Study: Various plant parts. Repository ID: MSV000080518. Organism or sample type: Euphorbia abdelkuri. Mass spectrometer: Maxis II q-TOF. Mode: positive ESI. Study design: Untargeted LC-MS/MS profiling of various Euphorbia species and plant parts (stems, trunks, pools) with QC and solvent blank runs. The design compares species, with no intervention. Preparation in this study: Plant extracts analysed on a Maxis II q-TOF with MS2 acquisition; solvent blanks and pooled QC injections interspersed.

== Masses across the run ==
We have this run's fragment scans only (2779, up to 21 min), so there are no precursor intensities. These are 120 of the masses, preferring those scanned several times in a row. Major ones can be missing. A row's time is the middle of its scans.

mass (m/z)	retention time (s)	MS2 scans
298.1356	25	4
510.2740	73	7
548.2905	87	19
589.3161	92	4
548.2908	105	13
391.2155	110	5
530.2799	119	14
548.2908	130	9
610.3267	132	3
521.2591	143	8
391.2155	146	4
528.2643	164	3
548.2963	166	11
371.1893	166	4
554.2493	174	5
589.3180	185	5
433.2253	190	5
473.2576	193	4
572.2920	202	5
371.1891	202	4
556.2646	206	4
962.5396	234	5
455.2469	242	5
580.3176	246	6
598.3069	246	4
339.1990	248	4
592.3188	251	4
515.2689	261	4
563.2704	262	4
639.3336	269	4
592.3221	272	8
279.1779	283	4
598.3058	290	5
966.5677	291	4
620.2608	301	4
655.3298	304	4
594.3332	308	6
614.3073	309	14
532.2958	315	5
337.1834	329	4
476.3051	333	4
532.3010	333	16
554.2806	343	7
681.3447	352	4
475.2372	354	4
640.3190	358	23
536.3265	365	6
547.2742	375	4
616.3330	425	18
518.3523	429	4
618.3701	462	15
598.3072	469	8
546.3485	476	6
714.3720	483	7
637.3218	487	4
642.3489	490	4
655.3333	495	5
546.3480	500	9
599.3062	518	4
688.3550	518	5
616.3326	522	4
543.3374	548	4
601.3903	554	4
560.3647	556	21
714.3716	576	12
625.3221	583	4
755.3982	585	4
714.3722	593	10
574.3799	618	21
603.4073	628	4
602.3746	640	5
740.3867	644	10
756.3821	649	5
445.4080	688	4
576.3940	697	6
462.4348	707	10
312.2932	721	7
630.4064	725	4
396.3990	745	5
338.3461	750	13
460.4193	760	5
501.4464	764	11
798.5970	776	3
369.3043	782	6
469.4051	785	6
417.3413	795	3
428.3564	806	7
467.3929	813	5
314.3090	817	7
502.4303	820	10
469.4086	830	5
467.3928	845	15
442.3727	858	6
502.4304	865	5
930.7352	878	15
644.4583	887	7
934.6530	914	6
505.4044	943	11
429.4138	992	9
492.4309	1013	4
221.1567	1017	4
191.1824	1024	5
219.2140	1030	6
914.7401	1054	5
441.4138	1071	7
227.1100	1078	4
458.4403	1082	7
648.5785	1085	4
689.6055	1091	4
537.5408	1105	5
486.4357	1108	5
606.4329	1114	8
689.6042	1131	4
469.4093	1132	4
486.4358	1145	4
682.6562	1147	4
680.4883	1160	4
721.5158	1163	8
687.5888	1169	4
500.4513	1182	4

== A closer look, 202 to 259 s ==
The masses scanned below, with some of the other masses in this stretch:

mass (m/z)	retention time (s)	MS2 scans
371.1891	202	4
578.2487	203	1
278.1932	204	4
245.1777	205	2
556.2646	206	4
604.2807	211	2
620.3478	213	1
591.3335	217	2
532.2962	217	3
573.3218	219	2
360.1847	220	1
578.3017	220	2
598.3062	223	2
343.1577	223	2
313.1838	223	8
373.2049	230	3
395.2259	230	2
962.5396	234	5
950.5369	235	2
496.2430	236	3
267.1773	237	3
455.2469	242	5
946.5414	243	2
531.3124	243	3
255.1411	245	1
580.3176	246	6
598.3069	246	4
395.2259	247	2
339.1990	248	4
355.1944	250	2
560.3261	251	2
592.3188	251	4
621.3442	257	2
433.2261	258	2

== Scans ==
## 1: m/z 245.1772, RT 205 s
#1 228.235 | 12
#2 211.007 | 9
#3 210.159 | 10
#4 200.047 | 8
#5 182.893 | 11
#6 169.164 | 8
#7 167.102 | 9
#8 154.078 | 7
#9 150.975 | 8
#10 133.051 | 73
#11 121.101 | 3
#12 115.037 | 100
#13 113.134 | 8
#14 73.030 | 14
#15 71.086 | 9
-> C13H25O4+; most likely C13H24O4 as [M+H]+. No structure assigned. (p = 0.92).
Peak formulas, by exact mass:
  71.086 = C5H11+
  113.134 = C8H17+
  115.037 = C5H7O3+
  133.051 = C5H9O4+

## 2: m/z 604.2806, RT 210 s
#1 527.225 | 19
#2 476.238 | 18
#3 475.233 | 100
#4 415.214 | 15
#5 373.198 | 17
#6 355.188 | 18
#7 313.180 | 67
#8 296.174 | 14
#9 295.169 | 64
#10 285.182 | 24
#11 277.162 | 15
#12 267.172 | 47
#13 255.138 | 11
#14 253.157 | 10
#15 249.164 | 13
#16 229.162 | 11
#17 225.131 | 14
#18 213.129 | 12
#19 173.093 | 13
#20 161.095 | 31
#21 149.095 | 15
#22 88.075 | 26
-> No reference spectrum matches. No formula scored well. Precursor loses C5H7NO3 to 475.233. Small ions: 88.075 C4H10NO+.

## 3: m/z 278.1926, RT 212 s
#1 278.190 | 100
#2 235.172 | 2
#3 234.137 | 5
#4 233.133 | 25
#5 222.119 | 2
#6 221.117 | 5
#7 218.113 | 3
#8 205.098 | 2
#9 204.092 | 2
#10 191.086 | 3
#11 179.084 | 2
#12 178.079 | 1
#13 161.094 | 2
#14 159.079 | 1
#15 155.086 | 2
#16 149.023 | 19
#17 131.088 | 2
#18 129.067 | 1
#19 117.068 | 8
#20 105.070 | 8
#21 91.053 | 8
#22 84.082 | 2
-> Ion formula C20H24N+; adduct and structure open. A better scan would help confirm this. (p = 0.96).
Peak formulas, by exact mass:
  84.082 = C5H10N+
  91.053 = C7H7+
  105.070 = C8H9+
  117.068 = C9H9+
  155.086 = C12H11+
  179.084 = C14H11+ loss of C6H13N
  191.086 = C15H11+ loss of C5H13N
  233.133 = C18H17+ loss of C2H7N
  278.190 = C20H24N+ (precursor)

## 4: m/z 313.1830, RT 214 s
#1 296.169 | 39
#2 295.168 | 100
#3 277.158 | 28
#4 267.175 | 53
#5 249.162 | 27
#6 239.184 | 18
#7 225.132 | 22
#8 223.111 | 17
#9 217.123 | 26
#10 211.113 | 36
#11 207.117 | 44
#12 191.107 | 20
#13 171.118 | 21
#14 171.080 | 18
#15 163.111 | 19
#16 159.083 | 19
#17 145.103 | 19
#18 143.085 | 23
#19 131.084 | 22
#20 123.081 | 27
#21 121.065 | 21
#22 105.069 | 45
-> Tentative composition C20H25O3+. A better scan would help confirm this. (p = 0.71).
Peak formulas, by exact mass:
  105.069 = C8H9+
  121.065 = C8H9O+
  123.081 = C8H11O+
  131.084 = C10H11+
  143.085 = C11H11+
  163.111 = C11H15O+
  171.080 = C12H11O+
  171.118 = C13H15+
  191.107 = C12H15O2+
  207.117 = C16H15+
  211.113 = C15H15O+
  217.123 = C14H17O2+ loss of C6H8O
  223.111 = C16H15O+ loss of C4H10O2
  249.162 = C19H21+ loss of CH2O2 + H2O
  267.175 = C19H23O+ loss of CH2O2
  277.158 = C20H21O+ loss of 2 H2O

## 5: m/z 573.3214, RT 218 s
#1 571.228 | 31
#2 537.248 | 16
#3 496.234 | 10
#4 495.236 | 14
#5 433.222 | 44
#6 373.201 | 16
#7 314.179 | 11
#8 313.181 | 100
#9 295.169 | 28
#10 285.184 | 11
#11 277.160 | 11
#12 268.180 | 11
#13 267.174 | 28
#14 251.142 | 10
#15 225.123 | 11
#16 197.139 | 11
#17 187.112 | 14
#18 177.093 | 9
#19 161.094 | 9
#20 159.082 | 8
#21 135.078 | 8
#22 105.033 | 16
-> Tentative composition C31H45N2O8+. This ion alone may not settle the call. (p = 0.60).
Peak formulas, by exact mass:
  105.033 = C7H5O+
  135.078 = C4H11N2O3+
  161.094 = C11H13O+
  187.112 = C13H15O+
  225.123 = C11H17N2O3+
  251.142 = C18H19O+
  267.174 = C19H23O+
  277.160 = C20H21O+
  314.179 = C12H28NO8+
  373.201 = C22H29O5+
  433.222 = C24H33O7+
  495.236 = C29H35O7+
  496.234 = C28H34NO7+

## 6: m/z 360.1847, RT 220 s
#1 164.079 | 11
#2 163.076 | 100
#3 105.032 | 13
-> Tentatively Di(propylene glycol) dibenzoate, CC(COCC(C)OC(=O)c1ccccc1)OC(=O)c1ccccc1 (C20H22O5, [M+NH4]+). (p = 0.63). Class: Benzene and substituted derivatives.
Possible structures for C20H22O5 [M+NH4]+ (probability):
  Di(propylene glycol) dibenzoate, CC(COCC(C)OC(=O)c1ccccc1)OC(=O)c1ccccc1 (0.63)
  2-(2-benzoyloxypropoxy)propyl benzoate, CC(COC(=O)c1ccccc1)OCC(C)OC(=O)c1ccccc1 (0.14)
  2-(1-benzoyloxypropan-2-yloxy)propyl benzoate, CC(COC(=O)c1ccccc1)OC(C)COC(=O)c1ccccc1 (0.06)
  3-(3-benzoyloxypropoxy)propyl benzoate, O=C(OCCCOCCCOC(=O)c1ccccc1)c1ccccc1 (0.04)
  other (0.13)
Peak formulas, by exact mass:
  105.032 = C7H5O+
  163.076 = C10H11O2+

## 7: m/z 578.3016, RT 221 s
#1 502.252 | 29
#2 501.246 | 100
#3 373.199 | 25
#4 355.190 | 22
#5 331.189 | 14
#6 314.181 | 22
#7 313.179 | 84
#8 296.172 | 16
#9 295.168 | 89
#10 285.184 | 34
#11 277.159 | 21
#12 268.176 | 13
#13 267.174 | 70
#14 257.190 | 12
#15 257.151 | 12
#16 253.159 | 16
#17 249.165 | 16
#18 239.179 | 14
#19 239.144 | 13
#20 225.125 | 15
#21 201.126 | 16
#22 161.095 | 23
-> C30H44NO10+; most likely C30H40O10 as [M+NH4]+. No structure assigned. (p = 0.96). Class: Prenol lipids.
Peak formulas, by exact mass:
  161.095 = C11H13O+
  201.126 = C14H17O+
  225.125 = C16H17O+
  239.144 = C17H19O+
  239.179 = C18H23+
  249.165 = C19H21+
  253.159 = C18H21O+
  257.151 = C17H21O2+
  257.190 = C18H25O+
  267.174 = C19H23O+
  277.159 = C20H21O+
  285.184 = C19H25O2+
  331.189 = C20H27O4+
  355.190 = C22H27O4+
  373.199 = C22H29O5+
  501.246 = C28H37O8+ loss of C2H7NO2

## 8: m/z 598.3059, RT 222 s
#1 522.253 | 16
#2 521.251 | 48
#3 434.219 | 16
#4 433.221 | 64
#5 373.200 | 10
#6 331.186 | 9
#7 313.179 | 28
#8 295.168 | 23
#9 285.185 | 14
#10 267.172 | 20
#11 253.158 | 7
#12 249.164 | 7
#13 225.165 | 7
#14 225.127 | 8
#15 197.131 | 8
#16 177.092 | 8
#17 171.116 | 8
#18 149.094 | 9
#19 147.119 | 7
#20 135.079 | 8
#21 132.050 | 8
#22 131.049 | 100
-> C33H44NO9+; most likely C33H40O9 as [M+NH4]+. No structure assigned. (p = 0.98).
Peak formulas, by exact mass:
  131.049 = C9H7O+
  135.079 = C9H11O+
  149.094 = C10H13O+
  171.116 = C13H15+
  177.092 = C11H13O2+
  197.131 = C15H17+
  225.127 = C16H17O+
  225.165 = C17H21+
  249.164 = C19H21+
  253.158 = C18H21O+
  267.172 = C19H23O+
  285.185 = C19H25O2+
  331.186 = C20H27O4+
  373.200 = C22H29O5+
  433.221 = C24H33O7+
  434.219 = C23H32NO7+
  521.251 = C31H37O7+ loss of C2H7NO2

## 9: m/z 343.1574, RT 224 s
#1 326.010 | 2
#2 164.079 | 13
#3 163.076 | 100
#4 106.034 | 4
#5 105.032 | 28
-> Comes out with scan 6, and the two masses fit one molecule, C20H22O5, as [M+NH4]+ there and [M+H]+ here. Tentatively Di(propylene glycol) dibenzoate, CC(COCC(C)OC(=O)c1ccccc1)OC(=O)c1ccccc1 (C20H22O5, [M+H]+). (p = 0.61).
Possible structures for C20H22O5 [M+H]+ (probability):
  Di(propylene glycol) dibenzoate, CC(COCC(C)OC(=O)c1ccccc1)OC(=O)c1ccccc1 (0.61)
  2-(2-benzoyloxypropoxy)propyl benzoate, CC(COC(=O)c1ccccc1)OCC(C)OC(=O)c1ccccc1 (0.11)
  3-(3-benzoyloxypropoxy)propyl benzoate, O=C(OCCCOCCCOC(=O)c1ccccc1)c1ccccc1 (0.10)
  2-(1-benzoyloxypropan-2-yloxy)propyl benzoate, CC(COC(=O)c1ccccc1)OC(C)COC(=O)c1ccccc1 (0.09)
  other (0.09)
Peak formulas, by exact mass:
  105.032 = C7H5O+
  163.076 = C10H11O2+

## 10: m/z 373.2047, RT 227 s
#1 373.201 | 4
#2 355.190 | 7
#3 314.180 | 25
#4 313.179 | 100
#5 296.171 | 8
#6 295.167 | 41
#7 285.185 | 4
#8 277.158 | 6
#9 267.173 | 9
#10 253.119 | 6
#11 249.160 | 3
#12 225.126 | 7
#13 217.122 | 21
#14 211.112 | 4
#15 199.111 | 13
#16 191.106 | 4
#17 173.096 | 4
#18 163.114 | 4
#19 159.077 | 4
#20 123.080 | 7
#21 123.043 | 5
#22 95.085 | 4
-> C22H29O5+; most likely C22H28O5 as [M+H]+. No structure assigned. (p = 0.72).
Peak formulas, by exact mass:
  123.043 = C7H7O2+
  123.080 = C8H11O+
  191.106 = C12H15O2+
  199.111 = C14H15O+
  217.122 = C14H17O2+
  225.126 = C16H17O+
  267.173 = C19H23O+
  277.158 = C20H21O+
  285.185 = C19H25O2+ loss of C3H4O3
  355.190 = C22H27O4+ loss of H2O
  373.201 = C22H29O5+ (precursor)

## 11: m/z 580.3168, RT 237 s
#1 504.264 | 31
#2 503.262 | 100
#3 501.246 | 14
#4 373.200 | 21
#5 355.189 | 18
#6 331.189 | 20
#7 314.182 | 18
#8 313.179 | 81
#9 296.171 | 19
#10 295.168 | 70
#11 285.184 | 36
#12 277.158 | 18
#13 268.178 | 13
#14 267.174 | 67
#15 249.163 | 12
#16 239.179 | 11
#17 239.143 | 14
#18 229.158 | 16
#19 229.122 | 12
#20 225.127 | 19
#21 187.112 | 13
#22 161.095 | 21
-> C30H46NO10+; most likely C30H42O10 as [M+NH4]+. No structure assigned. (p = 1.00).
Peak formulas, by exact mass:
  161.095 = C11H13O+
  187.112 = C13H15O+
  225.127 = C16H17O+
  229.122 = C15H17O2+
  229.158 = C16H21O+
  239.143 = C17H19O+
  239.179 = C18H23+
  249.163 = C19H21+
  267.174 = C19H23O+
  277.158 = C20H21O+
  285.184 = C19H25O2+
  331.189 = C20H27O4+
  355.189 = C22H27O4+
  373.200 = C22H29O5+
  501.246 = C28H37O8+
  503.262 = C28H39O8+ loss of C2H7NO2

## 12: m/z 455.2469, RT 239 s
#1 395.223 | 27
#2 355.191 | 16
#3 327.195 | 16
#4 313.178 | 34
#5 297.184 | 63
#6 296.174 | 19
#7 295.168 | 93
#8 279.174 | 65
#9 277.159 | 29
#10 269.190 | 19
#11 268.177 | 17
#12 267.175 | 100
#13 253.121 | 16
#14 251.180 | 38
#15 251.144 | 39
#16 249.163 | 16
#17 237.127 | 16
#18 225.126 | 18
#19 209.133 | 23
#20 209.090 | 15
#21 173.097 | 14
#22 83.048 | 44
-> Tentative composition C27H35O6+. A better scan would help confirm this. (p = 0.70).
Peak formulas, by exact mass:
  83.048 = C5H7O+
  173.097 = C12H13O+
  209.133 = C16H17+
  225.126 = C16H17O+
  237.127 = C17H17O+
  249.163 = C19H21+
  251.144 = C18H19O+
  251.180 = C19H23+
  253.121 = C17H17O2+
  267.175 = C19H23O+
  269.190 = C19H25O+
  277.159 = C20H21O+
  279.174 = C20H23O+
  297.184 = C20H25O2+
  327.195 = C21H27O3+
  355.191 = C22H27O4+
  395.223 = C25H31O4+ loss of C2H4O2

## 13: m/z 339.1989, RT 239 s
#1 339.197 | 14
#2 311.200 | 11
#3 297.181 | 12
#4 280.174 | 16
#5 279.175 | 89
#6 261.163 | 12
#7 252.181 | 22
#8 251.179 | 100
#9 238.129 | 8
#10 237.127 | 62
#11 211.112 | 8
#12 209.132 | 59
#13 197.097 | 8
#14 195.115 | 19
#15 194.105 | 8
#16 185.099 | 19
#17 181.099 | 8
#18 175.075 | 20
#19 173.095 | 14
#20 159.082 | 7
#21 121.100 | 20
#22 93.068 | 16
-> Reads as calcium adduct ion (CaC15H36O3Cl+). (p = 0.52)

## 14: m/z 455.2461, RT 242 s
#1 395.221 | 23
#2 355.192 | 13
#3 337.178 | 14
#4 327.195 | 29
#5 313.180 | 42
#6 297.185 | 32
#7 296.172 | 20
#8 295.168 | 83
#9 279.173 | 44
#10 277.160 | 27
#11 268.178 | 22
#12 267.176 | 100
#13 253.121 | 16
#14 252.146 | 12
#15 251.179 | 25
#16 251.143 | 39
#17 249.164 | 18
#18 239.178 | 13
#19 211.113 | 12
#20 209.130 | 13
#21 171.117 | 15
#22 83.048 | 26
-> Tentative composition C27H35O6+. A better scan would help confirm this. (p = 0.75).
Peak formulas, by exact mass:
  83.048 = C5H7O+
  171.117 = C13H15+
  209.130 = C16H17+
  211.113 = C15H15O+
  239.178 = C18H23+
  249.164 = C19H21+
  251.143 = C18H19O+
  251.179 = C19H23+
  253.121 = C17H17O2+
  267.176 = C19H23O+
  277.160 = C20H21O+
  279.173 = C20H23O+
  297.185 = C20H25O2+
  327.195 = C21H27O3+
  337.178 = C22H25O3+
  355.192 = C22H27O4+
  395.221 = C25H31O4+ loss of C2H4O2

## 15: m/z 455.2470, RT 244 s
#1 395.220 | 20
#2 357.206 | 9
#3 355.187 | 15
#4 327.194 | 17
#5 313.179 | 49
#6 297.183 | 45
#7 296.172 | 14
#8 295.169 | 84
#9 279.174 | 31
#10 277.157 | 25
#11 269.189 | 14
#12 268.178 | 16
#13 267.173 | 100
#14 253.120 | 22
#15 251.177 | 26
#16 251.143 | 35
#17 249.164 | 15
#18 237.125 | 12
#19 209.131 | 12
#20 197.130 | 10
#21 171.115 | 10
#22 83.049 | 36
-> Tentative composition C27H35O6+. A better scan would help confirm this. (p = 0.74).
Peak formulas, by exact mass:
  83.049 = C5H7O+
  171.115 = C13H15+
  197.130 = C15H17+
  209.131 = C16H17+
  237.125 = C17H17O+
  249.164 = C19H21+
  251.143 = C18H19O+
  251.177 = C19H23+
  253.120 = C17H17O2+
  267.173 = C19H23O+
  269.189 = C19H25O+
  277.157 = C20H21O+
  279.174 = C20H23O+
  297.183 = C20H25O2+
  327.194 = C21H27O3+
  355.187 = C22H27O4+
  357.206 = C22H29O4+ loss of C5H6O2
  395.220 = C25H31O4+ loss of C2H4O2

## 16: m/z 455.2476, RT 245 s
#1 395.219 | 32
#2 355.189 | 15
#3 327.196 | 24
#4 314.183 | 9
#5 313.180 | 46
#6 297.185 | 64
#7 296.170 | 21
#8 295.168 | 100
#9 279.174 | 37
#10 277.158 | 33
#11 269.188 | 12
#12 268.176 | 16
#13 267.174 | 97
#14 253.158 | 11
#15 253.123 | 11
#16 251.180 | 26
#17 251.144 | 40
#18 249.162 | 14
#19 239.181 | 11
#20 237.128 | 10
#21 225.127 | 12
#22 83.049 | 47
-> Tentative composition C27H35O6+. A better scan would help confirm this. (p = 0.68).
Peak formulas, by exact mass:
  83.049 = C5H7O+
  225.127 = C16H17O+
  237.128 = C17H17O+
  239.181 = C18H23+
  249.162 = C19H21+
  251.144 = C18H19O+
  251.180 = C19H23+
  253.123 = C17H17O2+
  253.158 = C18H21O+
  267.174 = C19H23O+
  269.188 = C19H25O+
  277.158 = C20H21O+
  279.174 = C20H23O+
  297.185 = C20H25O2+
  327.196 = C21H27O3+
  355.189 = C22H27O4+
  395.219 = C25H31O4+ loss of C2H4O2

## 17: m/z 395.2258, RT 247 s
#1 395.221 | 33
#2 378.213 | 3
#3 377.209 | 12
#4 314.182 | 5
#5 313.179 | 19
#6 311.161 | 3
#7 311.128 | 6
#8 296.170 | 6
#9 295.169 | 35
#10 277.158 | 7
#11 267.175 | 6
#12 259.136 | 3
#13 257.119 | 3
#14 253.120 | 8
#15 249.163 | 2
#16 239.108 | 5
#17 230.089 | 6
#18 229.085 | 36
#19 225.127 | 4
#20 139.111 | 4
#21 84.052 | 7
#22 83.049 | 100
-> Ion formula C25H31O4+; adduct and structure open. (p = 1.00).
Peak formulas, by exact mass:
  83.049 = C5H7O+
  139.111 = C9H15O+
  225.127 = C16H17O+
  229.085 = C14H13O3+
  239.108 = C16H15O2+
  253.120 = C17H17O2+
  267.175 = C19H23O+
  277.158 = C20H21O+
  311.128 = C19H19O4+ loss of C6H12
  377.209 = C25H29O3+ loss of H2O
  395.221 = C25H31O4+ (precursor)

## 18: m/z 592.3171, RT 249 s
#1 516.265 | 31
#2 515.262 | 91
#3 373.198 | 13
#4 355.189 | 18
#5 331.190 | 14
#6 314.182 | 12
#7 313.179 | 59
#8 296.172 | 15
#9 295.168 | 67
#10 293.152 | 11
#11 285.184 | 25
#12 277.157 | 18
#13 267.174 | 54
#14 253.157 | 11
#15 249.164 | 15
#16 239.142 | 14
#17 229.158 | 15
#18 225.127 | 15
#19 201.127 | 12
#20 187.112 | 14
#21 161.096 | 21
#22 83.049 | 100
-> Tentative composition C31H46NO10+. This spectrum alone may not be enough to confirm it. (p = 0.54).
Peak formulas, by exact mass:
  83.049 = C5H7O+
  161.096 = C11H13O+
  187.112 = C13H15O+
  201.127 = C14H17O+
  225.127 = C16H17O+
  229.158 = C16H21O+
  239.142 = C17H19O+
  249.164 = C19H21+
  253.157 = C18H21O+
  267.174 = C19H23O+
  277.157 = C20H21O+
  285.184 = C19H25O2+
  293.152 = C20H21O2+
  331.190 = C20H27O4+
  355.189 = C22H27O4+
  373.198 = C22H29O5+
  515.262 = C29H39O8+ loss of C2H7NO2

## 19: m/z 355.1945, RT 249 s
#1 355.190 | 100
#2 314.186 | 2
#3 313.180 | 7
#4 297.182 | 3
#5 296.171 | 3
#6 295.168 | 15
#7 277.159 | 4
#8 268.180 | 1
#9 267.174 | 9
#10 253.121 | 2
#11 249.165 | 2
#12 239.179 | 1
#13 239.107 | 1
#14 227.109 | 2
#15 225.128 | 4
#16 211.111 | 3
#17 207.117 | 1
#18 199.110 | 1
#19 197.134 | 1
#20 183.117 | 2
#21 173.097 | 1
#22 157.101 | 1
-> Tentative composition C22H27O4+. (p = 0.79).
Peak formulas, by exact mass:
  157.101 = C12H13+
  173.097 = C12H13O+
  183.117 = C14H15+
  197.134 = C15H17+
  199.110 = C14H15O+
  207.117 = C16H15+
  211.111 = C15H15O+
  225.128 = C16H17O+
  227.109 = C15H15O2+
  239.107 = C16H15O2+
  239.179 = C18H23+
  249.165 = C19H21+
  253.121 = C17H17O2+
  267.174 = C19H23O+ loss of C3H4O3
  277.159 = C20H21O+ loss of C2H6O3
  297.182 = C20H25O2+ loss of C2H2O2
  355.190 = C22H27O4+ (precursor)

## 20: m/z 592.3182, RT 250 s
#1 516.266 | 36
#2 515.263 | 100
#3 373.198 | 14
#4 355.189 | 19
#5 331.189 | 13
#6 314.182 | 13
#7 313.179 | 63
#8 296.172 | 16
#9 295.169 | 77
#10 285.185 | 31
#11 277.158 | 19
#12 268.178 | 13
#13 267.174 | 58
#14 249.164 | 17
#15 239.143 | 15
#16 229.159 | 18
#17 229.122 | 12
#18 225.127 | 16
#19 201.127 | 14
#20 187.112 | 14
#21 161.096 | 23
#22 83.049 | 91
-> Tentative composition C31H46NO10+. This spectrum alone may not be enough to confirm it. (p = 0.64).
Peak formulas, by exact mass:
  83.049 = C5H7O+
  161.096 = C11H13O+
  187.112 = C13H15O+
  201.127 = C14H17O+
  225.127 = C16H17O+
  229.122 = C15H17O2+
  229.159 = C16H21O+
  239.143 = C17H19O+
  249.164 = C19H21+
  267.174 = C19H23O+
  277.158 = C20H21O+
  285.185 = C19H25O2+
  331.189 = C20H27O4+
  355.189 = C22H27O4+
  373.198 = C22H29O5+
  515.263 = C29H39O8+ loss of C2H7NO2

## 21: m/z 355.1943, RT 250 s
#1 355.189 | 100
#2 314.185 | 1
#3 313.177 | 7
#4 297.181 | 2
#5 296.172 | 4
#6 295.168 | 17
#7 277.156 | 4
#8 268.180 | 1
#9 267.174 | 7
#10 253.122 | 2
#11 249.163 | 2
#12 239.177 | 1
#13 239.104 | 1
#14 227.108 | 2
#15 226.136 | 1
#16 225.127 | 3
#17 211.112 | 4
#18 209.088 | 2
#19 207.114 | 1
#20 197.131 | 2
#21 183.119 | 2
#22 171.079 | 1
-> Tentative composition C22H27O4+. (p = 0.79).
Peak formulas, by exact mass:
  171.079 = C12H11O+
  197.131 = C15H17+
  207.114 = C16H15+
  211.112 = C15H15O+
  225.127 = C16H17O+
  227.108 = C15H15O2+
  239.104 = C16H15O2+
  239.177 = C18H23+
  249.163 = C19H21+
  253.122 = C17H17O2+
  267.174 = C19H23O+ loss of C3H4O3
  277.156 = C20H21O+ loss of C2H6O3
  355.189 = C22H27O4+ (precursor)

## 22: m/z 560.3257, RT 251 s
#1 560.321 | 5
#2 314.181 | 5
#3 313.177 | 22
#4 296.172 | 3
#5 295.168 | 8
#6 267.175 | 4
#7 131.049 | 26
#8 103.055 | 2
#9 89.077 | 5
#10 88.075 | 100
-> Tentative composition C31H46NO8+. A better scan would help confirm this. (p = 0.73).
Peak formulas, by exact mass:
  131.049 = C9H7O+
  560.321 = C31H46NO8+ (precursor)

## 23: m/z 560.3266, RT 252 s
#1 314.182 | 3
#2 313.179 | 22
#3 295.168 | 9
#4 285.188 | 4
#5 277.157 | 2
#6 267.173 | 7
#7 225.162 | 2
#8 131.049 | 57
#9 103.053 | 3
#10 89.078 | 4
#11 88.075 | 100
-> Tentative composition C31H46NO8+. A better scan would help confirm this. (p = 0.71).
Peak formulas, by exact mass:
  131.049 = C9H7O+
  267.173 = C19H23O+

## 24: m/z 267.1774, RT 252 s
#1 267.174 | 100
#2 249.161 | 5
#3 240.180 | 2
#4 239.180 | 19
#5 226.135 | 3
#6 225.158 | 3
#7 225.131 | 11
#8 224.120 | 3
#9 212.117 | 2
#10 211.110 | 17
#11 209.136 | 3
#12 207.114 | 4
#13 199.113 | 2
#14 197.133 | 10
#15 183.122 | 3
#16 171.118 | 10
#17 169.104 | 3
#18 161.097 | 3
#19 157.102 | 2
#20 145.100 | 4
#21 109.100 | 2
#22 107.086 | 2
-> Tentative composition C19H23O+. (p = 0.80).
Peak formulas, by exact mass:
  107.086 = C8H11+
  109.100 = C8H13+
  145.100 = C11H13+
  157.102 = C12H13+
  161.097 = C11H13O+
  171.118 = C13H15+ loss of C6H8O
  197.133 = C15H17+ loss of C4H6O
  199.113 = C14H15O+ loss of C5H8
  211.110 = C15H15O+ loss of C4H8
  239.180 = C18H23+ loss of CO
  249.161 = C19H21+ loss of H2O
  267.174 = C19H23O+ (precursor)

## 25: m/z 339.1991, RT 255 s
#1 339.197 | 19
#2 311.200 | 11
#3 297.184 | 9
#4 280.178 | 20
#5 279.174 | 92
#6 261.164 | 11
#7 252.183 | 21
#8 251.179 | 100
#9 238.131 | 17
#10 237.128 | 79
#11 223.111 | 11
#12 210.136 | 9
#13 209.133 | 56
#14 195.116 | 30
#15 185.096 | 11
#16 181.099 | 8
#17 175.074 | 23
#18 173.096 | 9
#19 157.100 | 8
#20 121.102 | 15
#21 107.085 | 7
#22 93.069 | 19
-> Reads as calcium adduct ion (CaC15H36O3Cl+). (p = 0.52)

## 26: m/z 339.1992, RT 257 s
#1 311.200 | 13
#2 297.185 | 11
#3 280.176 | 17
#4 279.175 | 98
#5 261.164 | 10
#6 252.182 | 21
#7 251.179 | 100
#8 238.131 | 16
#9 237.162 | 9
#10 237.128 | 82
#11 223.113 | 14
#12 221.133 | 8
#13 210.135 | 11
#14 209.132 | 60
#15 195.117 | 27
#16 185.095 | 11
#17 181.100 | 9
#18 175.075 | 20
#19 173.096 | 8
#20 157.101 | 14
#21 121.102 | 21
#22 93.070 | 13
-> Reads as calcium adduct ion (CaC15H36O3Cl+). (p = 0.52)

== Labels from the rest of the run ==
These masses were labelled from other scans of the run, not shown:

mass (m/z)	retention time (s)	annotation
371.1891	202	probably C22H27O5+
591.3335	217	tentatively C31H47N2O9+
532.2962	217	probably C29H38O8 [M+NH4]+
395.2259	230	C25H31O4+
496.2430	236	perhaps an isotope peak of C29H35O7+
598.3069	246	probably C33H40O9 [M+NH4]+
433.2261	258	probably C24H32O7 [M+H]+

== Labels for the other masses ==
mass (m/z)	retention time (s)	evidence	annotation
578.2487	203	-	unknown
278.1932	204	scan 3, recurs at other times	probably C20H24N+ (perhaps background, or a peak's tail)
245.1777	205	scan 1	probably C13H24O4 [M+H]+
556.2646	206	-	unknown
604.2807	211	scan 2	unknown
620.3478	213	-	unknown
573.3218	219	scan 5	tentatively C31H45N2O8+
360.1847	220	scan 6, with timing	probably [M+NH4]+ of the molecule that gives 343.1577 (tentatively Di(propylene glycol) dibenzoate), usually a lab contaminant
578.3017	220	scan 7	probably C30H40O10 [M+NH4]+
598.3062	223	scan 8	probably C33H40O9 [M+NH4]+
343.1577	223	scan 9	tentatively Di(propylene glycol) dibenzoate, C20H22O5 [M+H]+, usually a lab contaminant
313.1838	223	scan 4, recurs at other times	tentatively C20H25O3+ (perhaps background, or a peak's tail)
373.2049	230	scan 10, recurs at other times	probably C22H28O5 [M+H]+ (perhaps background, or a peak's tail)
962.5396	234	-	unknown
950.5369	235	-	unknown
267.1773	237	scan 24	tentatively C19H23O+
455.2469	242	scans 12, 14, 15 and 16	tentatively C27H35O6+
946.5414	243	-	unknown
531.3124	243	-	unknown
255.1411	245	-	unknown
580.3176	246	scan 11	probably C30H42O10 [M+NH4]+
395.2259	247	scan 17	C25H31O4+
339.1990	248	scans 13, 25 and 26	probably a calcium adduct ion
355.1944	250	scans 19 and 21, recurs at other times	tentatively C22H27O4+ (perhaps background, or a peak's tail)
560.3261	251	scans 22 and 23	tentatively C31H46NO8+
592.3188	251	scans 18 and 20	tentatively C31H46NO10+
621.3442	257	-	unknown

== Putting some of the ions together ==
- At 223 s, 2 masses probably come from one molecule, tentatively Di(propylene glycol) dibenzoate (C20H22O5), usually a lab contaminant: 343.1577 [M+H]+ and 360.1847 [M+NH4]+.